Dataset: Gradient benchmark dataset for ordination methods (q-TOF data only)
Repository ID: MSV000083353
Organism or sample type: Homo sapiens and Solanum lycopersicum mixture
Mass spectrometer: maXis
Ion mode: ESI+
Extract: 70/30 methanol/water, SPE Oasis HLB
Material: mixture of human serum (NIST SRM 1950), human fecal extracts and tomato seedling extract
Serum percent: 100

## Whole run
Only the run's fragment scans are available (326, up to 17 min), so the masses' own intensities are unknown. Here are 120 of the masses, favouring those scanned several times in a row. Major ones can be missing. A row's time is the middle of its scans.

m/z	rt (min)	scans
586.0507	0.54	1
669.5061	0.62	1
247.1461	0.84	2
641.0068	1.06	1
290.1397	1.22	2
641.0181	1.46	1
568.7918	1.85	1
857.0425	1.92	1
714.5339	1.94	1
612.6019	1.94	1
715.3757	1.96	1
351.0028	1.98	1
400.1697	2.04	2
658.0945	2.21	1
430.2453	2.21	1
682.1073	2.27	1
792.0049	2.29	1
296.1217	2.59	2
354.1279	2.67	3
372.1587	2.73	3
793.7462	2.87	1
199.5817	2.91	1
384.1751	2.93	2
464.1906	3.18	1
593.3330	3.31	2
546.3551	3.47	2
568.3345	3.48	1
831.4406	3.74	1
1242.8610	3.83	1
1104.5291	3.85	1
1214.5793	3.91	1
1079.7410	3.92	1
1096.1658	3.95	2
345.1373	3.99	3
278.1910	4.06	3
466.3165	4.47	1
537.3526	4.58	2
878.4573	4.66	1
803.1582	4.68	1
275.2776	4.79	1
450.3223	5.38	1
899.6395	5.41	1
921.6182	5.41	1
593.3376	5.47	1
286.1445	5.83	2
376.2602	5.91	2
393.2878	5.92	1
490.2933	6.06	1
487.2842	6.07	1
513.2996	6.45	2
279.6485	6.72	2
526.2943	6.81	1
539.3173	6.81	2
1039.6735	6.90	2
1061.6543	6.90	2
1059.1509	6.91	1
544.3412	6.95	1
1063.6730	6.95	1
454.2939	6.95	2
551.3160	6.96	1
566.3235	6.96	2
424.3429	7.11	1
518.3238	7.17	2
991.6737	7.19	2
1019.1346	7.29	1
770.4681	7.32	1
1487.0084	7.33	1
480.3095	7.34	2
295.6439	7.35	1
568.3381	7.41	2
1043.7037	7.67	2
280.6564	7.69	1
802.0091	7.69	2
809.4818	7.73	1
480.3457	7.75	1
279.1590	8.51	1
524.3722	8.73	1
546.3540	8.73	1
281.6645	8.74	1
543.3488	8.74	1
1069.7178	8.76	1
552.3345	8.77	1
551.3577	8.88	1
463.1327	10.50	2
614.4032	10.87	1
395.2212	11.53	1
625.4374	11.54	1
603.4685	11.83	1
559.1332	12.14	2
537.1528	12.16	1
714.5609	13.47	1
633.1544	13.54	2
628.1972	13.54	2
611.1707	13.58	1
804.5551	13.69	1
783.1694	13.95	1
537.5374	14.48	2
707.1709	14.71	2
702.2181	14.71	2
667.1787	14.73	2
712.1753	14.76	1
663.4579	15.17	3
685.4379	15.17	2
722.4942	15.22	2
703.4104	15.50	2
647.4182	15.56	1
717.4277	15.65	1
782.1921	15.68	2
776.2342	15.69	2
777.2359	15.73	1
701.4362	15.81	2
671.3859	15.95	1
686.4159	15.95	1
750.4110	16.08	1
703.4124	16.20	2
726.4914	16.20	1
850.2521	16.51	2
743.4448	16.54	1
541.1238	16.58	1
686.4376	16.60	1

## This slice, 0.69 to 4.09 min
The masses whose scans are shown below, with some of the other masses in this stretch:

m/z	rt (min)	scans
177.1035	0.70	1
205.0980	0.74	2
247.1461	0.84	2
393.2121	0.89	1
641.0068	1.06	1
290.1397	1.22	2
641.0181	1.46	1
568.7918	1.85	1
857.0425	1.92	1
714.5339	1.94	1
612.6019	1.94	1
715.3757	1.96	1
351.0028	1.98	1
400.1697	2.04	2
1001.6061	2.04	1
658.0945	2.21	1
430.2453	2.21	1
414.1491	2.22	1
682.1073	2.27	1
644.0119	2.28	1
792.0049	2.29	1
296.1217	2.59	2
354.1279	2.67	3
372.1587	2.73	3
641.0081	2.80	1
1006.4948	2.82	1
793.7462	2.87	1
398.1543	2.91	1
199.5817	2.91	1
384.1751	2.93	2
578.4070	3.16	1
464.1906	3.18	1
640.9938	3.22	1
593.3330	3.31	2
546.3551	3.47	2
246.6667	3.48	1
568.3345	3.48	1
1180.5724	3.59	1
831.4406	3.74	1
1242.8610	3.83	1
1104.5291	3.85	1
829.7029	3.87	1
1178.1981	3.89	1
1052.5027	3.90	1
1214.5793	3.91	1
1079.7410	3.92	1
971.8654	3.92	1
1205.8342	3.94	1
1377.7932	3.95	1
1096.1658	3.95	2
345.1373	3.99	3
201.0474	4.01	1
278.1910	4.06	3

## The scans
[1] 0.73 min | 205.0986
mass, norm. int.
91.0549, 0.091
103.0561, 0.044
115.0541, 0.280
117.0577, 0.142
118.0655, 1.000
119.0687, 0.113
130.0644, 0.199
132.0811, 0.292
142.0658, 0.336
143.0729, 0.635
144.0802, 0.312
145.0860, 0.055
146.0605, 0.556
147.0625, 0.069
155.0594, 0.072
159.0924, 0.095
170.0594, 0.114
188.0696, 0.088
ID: C11H12N2O2, seen as [M+H]+. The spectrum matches Tryptophan, O=C(O)C(N)Cc1c[nH]c2ccccc12 (MSI level 2). No standard was run, so an isomer is possible. Belongs to Indoles and derivatives.
Peak formulas, by exact mass:
- 91.0549: C7H7+
- 115.0541: C9H7+ (C2H6N2O2 lost)
- 117.0577: C8H7N+•
- 118.0655: C8H8N+ (piece *c1c[nH]c2ccccc12)
- 130.0644: C9H8N+ indolylmethyl (quinolinium)
- 132.0811: C9H10N+ (piece *Cc1c[nH]c2ccccc12)
- 142.0658: C10H8N+ (CH5NO2 lost)
- 143.0729: C10H9N+•
- 144.0802: C10H10N+ (CH3NO2 lost)
- 146.0605: C9H8NO+ (C2H5NO lost)
- 159.0924: C10H11N2+ tryptophan immonium
- 170.0594: C11H8NO+ (H2O + NH3 lost)

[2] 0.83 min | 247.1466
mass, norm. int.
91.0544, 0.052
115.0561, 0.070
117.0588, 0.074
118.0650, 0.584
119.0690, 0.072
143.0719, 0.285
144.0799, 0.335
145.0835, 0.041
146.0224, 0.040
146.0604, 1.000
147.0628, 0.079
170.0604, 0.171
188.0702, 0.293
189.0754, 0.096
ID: Small ions: 91.0544 C7H7+. No confident formula. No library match.

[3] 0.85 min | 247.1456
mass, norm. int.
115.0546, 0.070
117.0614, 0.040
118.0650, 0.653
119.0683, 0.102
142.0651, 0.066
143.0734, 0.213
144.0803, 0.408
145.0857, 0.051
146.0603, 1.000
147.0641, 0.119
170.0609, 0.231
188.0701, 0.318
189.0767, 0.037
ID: Composition C14H19N2O2+; not identified further.
Peak formulas, by exact mass:
- 115.0546: C9H7+
- 118.0650: C8H8N+
- 142.0651: C10H8N+
- 143.0734: C10H9N+•
- 144.0803: C10H10N+
- 146.0603: C9H8NO+
- 170.0609: C11H8NO+
- 188.0701: C11H10NO2+ (C3H9N lost)

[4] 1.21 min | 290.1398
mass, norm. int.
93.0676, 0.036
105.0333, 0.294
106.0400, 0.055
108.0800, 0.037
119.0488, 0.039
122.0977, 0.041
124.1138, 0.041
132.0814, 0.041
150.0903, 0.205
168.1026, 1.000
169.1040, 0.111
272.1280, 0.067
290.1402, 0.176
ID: Best ion formula, uncertain: C16H20NO4+. The call may need more than this one scan.
Peak formulas, by exact mass:
- 105.0333: C7H5O+
- 132.0814: C9H10N+
- 168.1026: C9H14NO2+
- 272.1280: C16H18NO3+ (H2O lost)
- 290.1402: C16H20NO4+ (precursor)
Ranked candidates for C16H19NO4 [M+H]+:
- Benzoylecgonine, CN1C2CCC1C(C(=O)O)C(OC(=O)c1ccccc1)C2, p=0.13
- Norcocaine, COC(=O)C1C2CCC(CC1OC(=O)c1ccccc1)N2, p=0.04
- not listed, p=0.83

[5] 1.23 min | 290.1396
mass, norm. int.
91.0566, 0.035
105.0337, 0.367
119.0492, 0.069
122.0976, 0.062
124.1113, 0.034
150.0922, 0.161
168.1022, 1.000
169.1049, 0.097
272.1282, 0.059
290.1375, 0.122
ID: Putatively Benzoylecgonine (C16H19NO4, [M+H]+): CN1C2CCC1C(C(=O)O)C(OC(=O)c1ccccc1)C2.
Peak formulas, by exact mass:
- 105.0337: C7H5O+ benzoyl
- 119.0492: C8H7O+
- 122.0976: C8H12N+
- 124.1113: C8H14N+
- 150.0922: C9H12NO+
- 168.1022: C9H14NO2+ (piece *C1CC2CCC(C1C(=O)O)N2C)
- 272.1282: C16H18NO3+ (H2O lost)
- 290.1375: C16H20NO4+ (precursor)

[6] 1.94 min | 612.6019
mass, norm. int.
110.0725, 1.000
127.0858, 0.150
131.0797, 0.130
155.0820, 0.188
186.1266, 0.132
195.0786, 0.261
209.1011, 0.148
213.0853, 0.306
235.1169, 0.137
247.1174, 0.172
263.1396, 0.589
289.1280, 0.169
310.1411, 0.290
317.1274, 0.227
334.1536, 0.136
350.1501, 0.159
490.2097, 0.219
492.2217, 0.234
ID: Small ions: 155.0820 C7H11N2O2+. No confident formula. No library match.

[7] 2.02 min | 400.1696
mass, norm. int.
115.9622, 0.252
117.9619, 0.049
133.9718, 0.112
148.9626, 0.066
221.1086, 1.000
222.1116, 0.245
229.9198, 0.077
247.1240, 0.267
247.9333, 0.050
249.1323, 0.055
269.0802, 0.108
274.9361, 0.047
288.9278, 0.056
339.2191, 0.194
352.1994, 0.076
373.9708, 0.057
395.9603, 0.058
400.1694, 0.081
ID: Likely Quetiapine Sulfoxide, [O-][S+]1c2ccccc2N=C(N2CCN(CCOCCO)CC2)c2ccccc21 (C21H25N3O3S, [M+H]+). Likely class: Benzothiazepines. A better scan would help confirm this.
Peak formulas, by exact mass:
- 247.1240: C17H15N2+
- 249.1323: C15H21OS+
- 269.0802: C14H11N3O3+•
- 400.1694: C21H26N3O3S+ (precursor)
Ranked candidates for C21H25N3O3S [M+H]+:
- Quetiapine Sulfoxide, [O-][S+]1c2ccccc2N=C(N2CCN(CCOCCO)CC2)c2ccccc21, p=0.73
- [O-][N+]1(CCOCCO)CCN(C2=Nc3ccccc3Sc3ccccc32)CC1, p=0.06
- not listed, p=0.21

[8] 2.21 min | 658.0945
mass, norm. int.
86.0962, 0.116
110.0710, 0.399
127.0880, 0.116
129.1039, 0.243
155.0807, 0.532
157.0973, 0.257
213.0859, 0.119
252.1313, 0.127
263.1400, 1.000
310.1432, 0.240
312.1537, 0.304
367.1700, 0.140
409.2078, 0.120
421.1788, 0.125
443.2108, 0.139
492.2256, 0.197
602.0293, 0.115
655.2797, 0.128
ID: Precursor loses C4H8 to 602.0293. Small ions: 157.0973 C7H13N2O2+, 110.0710 C5H8N3+, 86.0962 C5H12N+. No confident formula. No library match.

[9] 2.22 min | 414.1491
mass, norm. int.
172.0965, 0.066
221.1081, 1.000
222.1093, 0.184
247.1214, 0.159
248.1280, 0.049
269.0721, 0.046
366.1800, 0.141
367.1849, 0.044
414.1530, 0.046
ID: Ion C21H24N3O4S+, likely [M+H]+ of C21H23N3O4S; structure open. Likely class: Benzothiazepines.
Peak formulas, by exact mass:
- 172.0965: C8H14NO3+
- 221.1081: C15H13N2+
- 247.1214: C14H17NO3+•
- 248.1280: C14H18NO3+
- 366.1800: C21H24N3O3+ (OS lost)
- 414.1530: C21H24N3O4S+ (precursor)
Ranked candidates for C21H23N3O4S [M+H]+:
- O=C(O)COCCN1CCN(C2=Nc3ccccc3S(=O)c3ccccc32)CC1 (in silico), p=0.20
- not listed, p=0.80

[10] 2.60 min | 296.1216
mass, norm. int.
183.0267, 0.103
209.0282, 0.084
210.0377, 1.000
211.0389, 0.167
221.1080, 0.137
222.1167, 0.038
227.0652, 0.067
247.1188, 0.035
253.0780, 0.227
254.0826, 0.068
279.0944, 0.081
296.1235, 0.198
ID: Best structure, with high confidence: c1ccc2c(c1)N=C(N1CCNCC1)c1ccccc1S2 (C17H17N3S, [M+H]+).
Peak formulas, by exact mass:
- 183.0267: C12H7S+
- 210.0377: C13H8NS+ (piece *C1=Nc2ccccc2Sc2ccccc21)
- 221.1080: C15H13N2+ (C2H5NS lost)
- 227.0652: C13H11N2S+ (C4H7N lost)
- 279.0944: C17H15N2S+ (NH3 lost)
- 296.1235: C17H18N3S+ (precursor)
Ranked candidates for C17H17N3S [M+H]+:
- c1ccc2c(c1)N=C(N1CCNCC1)c1ccccc1S2, p=0.93
- not listed, p=0.07

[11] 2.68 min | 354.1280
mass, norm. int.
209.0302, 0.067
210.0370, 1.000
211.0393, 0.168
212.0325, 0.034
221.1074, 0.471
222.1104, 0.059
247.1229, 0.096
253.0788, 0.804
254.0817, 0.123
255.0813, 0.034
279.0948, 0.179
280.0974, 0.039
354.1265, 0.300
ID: Ion C19H20N3O2S+, likely [M+H]+ of C19H19N3O2S; structure open.
Peak formulas, by exact mass:
- 210.0370: C13H8NS+
- 221.1074: C15H13N2+
- 247.1229: C17H15N2+
- 253.0788: C15H13N2S+
- 279.0948: C17H15N2S+ (C2H5NO2 lost)
- 354.1265: C19H20N3O2S+ (precursor)
Ranked candidates for C19H19N3O2S [M+H]+:
- O=C(O)CN1CCN(C2=Nc3ccccc3Sc3ccccc32)CC1 (in silico), p=0.21
- not listed, p=0.79

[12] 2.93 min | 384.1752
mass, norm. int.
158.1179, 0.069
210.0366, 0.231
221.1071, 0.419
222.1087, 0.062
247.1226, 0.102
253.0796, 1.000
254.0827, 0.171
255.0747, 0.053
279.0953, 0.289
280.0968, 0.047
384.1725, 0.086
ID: C21H25N3O2S, seen as [M+H]+. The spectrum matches Quetiapine, N1(C2=Nc3ccccc3Sc3ccccc32)CCN(CCOCCO)CC1 (MSI level 2). Stereochemistry is not determined. (Benzothiazepines).
Peak formulas, by exact mass:
- 158.1179: C8H16NO2+
- 210.0366: C13H8NS+ (piece *C1=Nc2ccccc2Sc2ccccc21)
- 221.1071: C15H13N2+
- 247.1226: C17H15N2+
- 253.0796: C15H13N2S+
- 279.0953: C17H15N2S+
- 384.1725: C21H26N3O2S+ (precursor)

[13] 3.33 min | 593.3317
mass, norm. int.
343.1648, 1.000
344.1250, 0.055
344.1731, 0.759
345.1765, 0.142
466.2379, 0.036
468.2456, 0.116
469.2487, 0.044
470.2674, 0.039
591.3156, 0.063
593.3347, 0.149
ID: Ion C33H45N4O6+, likely [M+H]+ of C33H44N4O6; structure open. Likely class: Tetrapyrroles and derivatives.
Peak formulas, by exact mass:
- 343.1648: C19H23N2O4+
- 344.1250: C17H18N3O5+
- 344.1731: C19H24N2O4+•
- 593.3347: C33H45N4O6+ (precursor)
Ranked candidates for C33H44N4O6 [M+H]+:
- CCC1=C(C)C(=O)NC1CC1=NC(=Cc2[nH]c(CC3NC(=O)C(CC)C3C)c(C)c2CCC(=O)O)C(CCC(=O)O)=C1C (in silico), p=0.12
- CCC=C(C)C(Cc1[nH]c(C=C2N=C(CC3NC(=O)C(C)=C3CC)C(C)=C2CCC(=O)O)c(CCC(=O)O)c1C)NC=O, p=0.04
- not listed, p=0.84

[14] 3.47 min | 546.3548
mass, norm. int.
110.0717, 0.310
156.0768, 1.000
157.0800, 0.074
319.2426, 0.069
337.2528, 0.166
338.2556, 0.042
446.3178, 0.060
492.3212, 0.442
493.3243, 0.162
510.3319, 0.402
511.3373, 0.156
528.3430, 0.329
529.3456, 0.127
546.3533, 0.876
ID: His-CA, C30H47N3O6, [M+H]+, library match (level 2). SMILES CC(CCC(=O)NC(Cc1c[nH]cn1)C(=O)O)C1CCC2C3C(O)CC4CC(O)CCC4(C)C3CC(O)C12C A positional isomer or stereoisomer could give the same spectrum.
Peak formulas, by exact mass:
- 110.0717: C5H8N3+ histidine immonium
- 156.0768: C6H10N3O2+ (piece *NC(Cc1c[nH]cn1)C(=O)O)
- 319.2426: C24H31+
- 337.2528: C24H33O+
- 446.3178: C29H40N3O+
- 492.3212: C30H42N3O3+ (3 H2O lost)
- 510.3319: C30H44N3O4+ (2 H2O lost)
- 528.3430: C30H46N3O5+ (H2O lost)
- 546.3533: C30H48N3O6+ (precursor)

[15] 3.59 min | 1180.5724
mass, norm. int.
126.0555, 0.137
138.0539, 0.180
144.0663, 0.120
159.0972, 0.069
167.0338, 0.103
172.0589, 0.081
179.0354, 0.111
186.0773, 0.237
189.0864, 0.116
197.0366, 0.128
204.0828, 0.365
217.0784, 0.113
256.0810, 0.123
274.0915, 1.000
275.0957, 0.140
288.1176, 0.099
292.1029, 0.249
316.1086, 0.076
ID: Small ions: 144.0663 C6H10NO3+, 126.0555 C6H8NO2+. No confident formula. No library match.

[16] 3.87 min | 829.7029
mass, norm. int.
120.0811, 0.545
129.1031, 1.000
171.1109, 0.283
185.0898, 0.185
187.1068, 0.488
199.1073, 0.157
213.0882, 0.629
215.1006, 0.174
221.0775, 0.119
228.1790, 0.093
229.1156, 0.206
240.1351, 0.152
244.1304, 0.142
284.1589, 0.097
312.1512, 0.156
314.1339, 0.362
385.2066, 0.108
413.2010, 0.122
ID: Small ions: 129.1031 C6H13N2O+, 120.0811 C8H10N+. No confident formula. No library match.

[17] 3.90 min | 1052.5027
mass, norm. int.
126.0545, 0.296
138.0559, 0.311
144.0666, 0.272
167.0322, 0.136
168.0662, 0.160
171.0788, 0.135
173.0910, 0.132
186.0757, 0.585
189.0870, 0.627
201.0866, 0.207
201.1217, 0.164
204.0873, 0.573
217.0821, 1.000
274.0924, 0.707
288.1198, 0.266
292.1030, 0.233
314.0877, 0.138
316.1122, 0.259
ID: Small ions: 168.0662 C8H10NO3+, 138.0559 C7H8NO2+. No confident formula. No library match.

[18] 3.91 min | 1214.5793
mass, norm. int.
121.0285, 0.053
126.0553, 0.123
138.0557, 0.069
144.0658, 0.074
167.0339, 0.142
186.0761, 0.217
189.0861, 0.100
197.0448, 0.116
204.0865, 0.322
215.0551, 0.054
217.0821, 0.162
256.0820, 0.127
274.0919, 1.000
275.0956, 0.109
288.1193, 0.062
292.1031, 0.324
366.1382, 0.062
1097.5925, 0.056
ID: Small ions: 144.0658 C6H10NO3+, 138.0557 C7H8NO2+, 126.0553 C6H8NO2+. No confident formula. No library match.

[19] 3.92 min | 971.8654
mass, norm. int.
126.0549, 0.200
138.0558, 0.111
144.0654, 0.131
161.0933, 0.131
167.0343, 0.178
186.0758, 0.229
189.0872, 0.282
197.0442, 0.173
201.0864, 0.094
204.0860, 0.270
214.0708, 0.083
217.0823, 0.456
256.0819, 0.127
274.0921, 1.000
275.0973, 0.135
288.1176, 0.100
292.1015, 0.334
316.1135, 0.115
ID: Small ions: 144.0654 C6H10NO3+, 138.0558 C7H8NO2+. No confident formula. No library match.

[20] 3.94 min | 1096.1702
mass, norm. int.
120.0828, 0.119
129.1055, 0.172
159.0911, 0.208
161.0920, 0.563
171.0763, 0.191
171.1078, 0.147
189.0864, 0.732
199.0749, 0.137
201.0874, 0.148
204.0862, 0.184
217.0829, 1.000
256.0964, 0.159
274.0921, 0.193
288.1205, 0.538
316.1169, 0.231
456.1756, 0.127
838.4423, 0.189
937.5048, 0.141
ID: Small ions: 171.0763 C7H11N2O3+, 161.0920 C6H13N2O3+. No confident formula. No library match.

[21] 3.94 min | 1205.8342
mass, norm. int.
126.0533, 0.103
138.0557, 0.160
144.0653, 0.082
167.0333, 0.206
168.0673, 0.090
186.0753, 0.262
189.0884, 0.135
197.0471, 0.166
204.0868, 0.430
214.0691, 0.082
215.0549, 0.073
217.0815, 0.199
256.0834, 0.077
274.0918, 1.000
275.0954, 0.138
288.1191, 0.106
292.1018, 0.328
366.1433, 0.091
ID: Small ions: 144.0653 C6H10NO3+, 138.0557 C7H8NO2+. No confident formula. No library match.

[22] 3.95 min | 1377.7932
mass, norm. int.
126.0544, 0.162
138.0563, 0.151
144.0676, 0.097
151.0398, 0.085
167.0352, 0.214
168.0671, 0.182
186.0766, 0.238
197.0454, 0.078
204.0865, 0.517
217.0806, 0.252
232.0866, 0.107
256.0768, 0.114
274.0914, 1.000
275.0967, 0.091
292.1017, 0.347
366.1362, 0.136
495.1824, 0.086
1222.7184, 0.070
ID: Best ion formula, uncertain: C68H117N2O26+.
Peak formulas, by exact mass:
- 126.0544: C6H8NO2+
- 151.0398: C8H7O3+
- 167.0352: C8H7O4+
- 186.0766: C8H12NO4+
- 197.0454: C9H9O5+
- 204.0865: C8H14NO5+
- 256.0768: C18H10NO+
- 274.0914: C11H16NO7+
- 366.1362: C24H18N2O2+•
- 1222.7184: C57H108NO26+

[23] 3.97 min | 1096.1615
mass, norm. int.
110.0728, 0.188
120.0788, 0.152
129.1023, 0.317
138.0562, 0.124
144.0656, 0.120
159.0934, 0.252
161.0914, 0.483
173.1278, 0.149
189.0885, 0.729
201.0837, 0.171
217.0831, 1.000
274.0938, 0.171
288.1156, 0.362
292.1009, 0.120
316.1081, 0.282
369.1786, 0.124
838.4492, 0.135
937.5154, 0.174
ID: Small ions: 144.0656 C6H10NO3+, 129.1023 C6H13N2O+. No confident formula. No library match.

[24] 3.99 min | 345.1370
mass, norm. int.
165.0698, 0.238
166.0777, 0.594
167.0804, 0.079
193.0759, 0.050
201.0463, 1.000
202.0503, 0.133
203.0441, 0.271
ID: Likely De(carboxymethoxy) cetirizine acetic acid, O=C(O)CN1CCN(C(c2ccccc2)c2ccc(Cl)cc2)CC1 (C19H21ClN2O2, [M+H]+). Likely class: Benzene and substituted derivatives.
Peak formulas, by exact mass:
- 165.0698: C13H9+
- 166.0777: C13H10+•
- 193.0759: C13H9N2+
- 201.0463: C13H10Cl+ (piece *C(c1ccccc1)c1ccc(Cl)cc1)
Ranked candidates for C19H21ClN2O2 [M+H]+:
- De(carboxymethoxy) cetirizine acetic acid, O=C(O)CN1CCN(C(c2ccccc2)c2ccc(Cl)cc2)CC1, p=0.70
- not listed, p=0.30

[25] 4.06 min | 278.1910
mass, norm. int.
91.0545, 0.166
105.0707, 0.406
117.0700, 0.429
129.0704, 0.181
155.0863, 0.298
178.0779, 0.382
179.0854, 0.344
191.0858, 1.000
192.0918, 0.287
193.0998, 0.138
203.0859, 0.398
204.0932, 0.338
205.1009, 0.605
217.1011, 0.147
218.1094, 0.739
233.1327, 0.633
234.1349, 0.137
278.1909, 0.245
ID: Composition C20H24N+; not identified further. Likely class: Dibenzocycloheptenes.
Peak formulas, by exact mass:
- 91.0545: C7H7+
- 105.0707: C8H9+
- 117.0700: C9H9+
- 129.0704: C10H9+
- 155.0863: C12H11+
- 178.0779: C14H10+•
- 179.0854: C14H11+ (C6H13N lost)
- 191.0858: C15H11+ (C5H13N lost)
- 204.0932: C16H12+•
- 205.1009: C16H13+ (C4H11N lost)
- 218.1094: C17H14+•
- 233.1327: C18H17+ (C2H7N lost)
- 278.1909: C20H24N+ (precursor)

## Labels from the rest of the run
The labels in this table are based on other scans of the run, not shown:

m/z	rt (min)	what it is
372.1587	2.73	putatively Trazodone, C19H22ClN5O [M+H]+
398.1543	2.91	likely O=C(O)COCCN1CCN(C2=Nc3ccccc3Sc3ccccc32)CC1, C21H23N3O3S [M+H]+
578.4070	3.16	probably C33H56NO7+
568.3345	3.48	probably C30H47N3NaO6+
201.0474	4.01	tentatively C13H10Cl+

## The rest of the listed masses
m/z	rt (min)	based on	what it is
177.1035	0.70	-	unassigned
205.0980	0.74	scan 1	putatively Tryptophan, C11H12N2O2 [M+H]+
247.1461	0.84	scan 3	C14H19N2O2+
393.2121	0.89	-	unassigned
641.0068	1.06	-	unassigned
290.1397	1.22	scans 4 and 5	putatively Benzoylecgonine, C16H19NO4 [M+H]+
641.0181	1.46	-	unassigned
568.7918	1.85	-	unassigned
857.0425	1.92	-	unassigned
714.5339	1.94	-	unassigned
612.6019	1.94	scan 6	unassigned
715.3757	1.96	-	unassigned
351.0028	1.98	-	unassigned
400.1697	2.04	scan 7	likely Quetiapine Sulfoxide, C21H25N3O3S [M+H]+
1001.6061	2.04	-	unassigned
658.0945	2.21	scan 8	unassigned
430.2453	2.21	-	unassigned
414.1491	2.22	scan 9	probably C21H23N3O4S [M+H]+
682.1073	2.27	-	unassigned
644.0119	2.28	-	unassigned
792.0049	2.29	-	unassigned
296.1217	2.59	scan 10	c1ccc2c(c1)N=C(N1CCNCC1)c1ccccc1S2, C17H17N3S [M+H]+
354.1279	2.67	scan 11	probably C19H19N3O2S [M+H]+
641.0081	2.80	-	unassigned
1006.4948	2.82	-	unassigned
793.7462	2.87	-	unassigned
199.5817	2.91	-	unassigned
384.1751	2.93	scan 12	putatively Quetiapine, C21H25N3O2S [M+H]+
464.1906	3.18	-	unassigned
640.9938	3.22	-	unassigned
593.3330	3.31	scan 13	probably C33H44N4O6 [M+H]+
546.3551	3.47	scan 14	putatively His-CA, C30H47N3O6 [M+H]+
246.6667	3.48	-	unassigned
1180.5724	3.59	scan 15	unassigned
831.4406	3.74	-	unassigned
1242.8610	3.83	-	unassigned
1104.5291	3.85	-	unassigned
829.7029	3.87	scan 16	unassigned
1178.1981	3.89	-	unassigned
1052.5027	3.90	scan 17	unassigned
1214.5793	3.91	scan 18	unassigned
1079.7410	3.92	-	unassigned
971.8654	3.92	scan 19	unassigned
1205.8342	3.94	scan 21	unassigned
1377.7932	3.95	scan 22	tentatively C68H117N2O26+
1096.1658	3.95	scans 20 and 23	unassigned
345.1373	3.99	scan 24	likely De(carboxymethoxy) cetirizine acetic acid, C19H21ClN2O2 [M+H]+
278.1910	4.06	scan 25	C20H24N+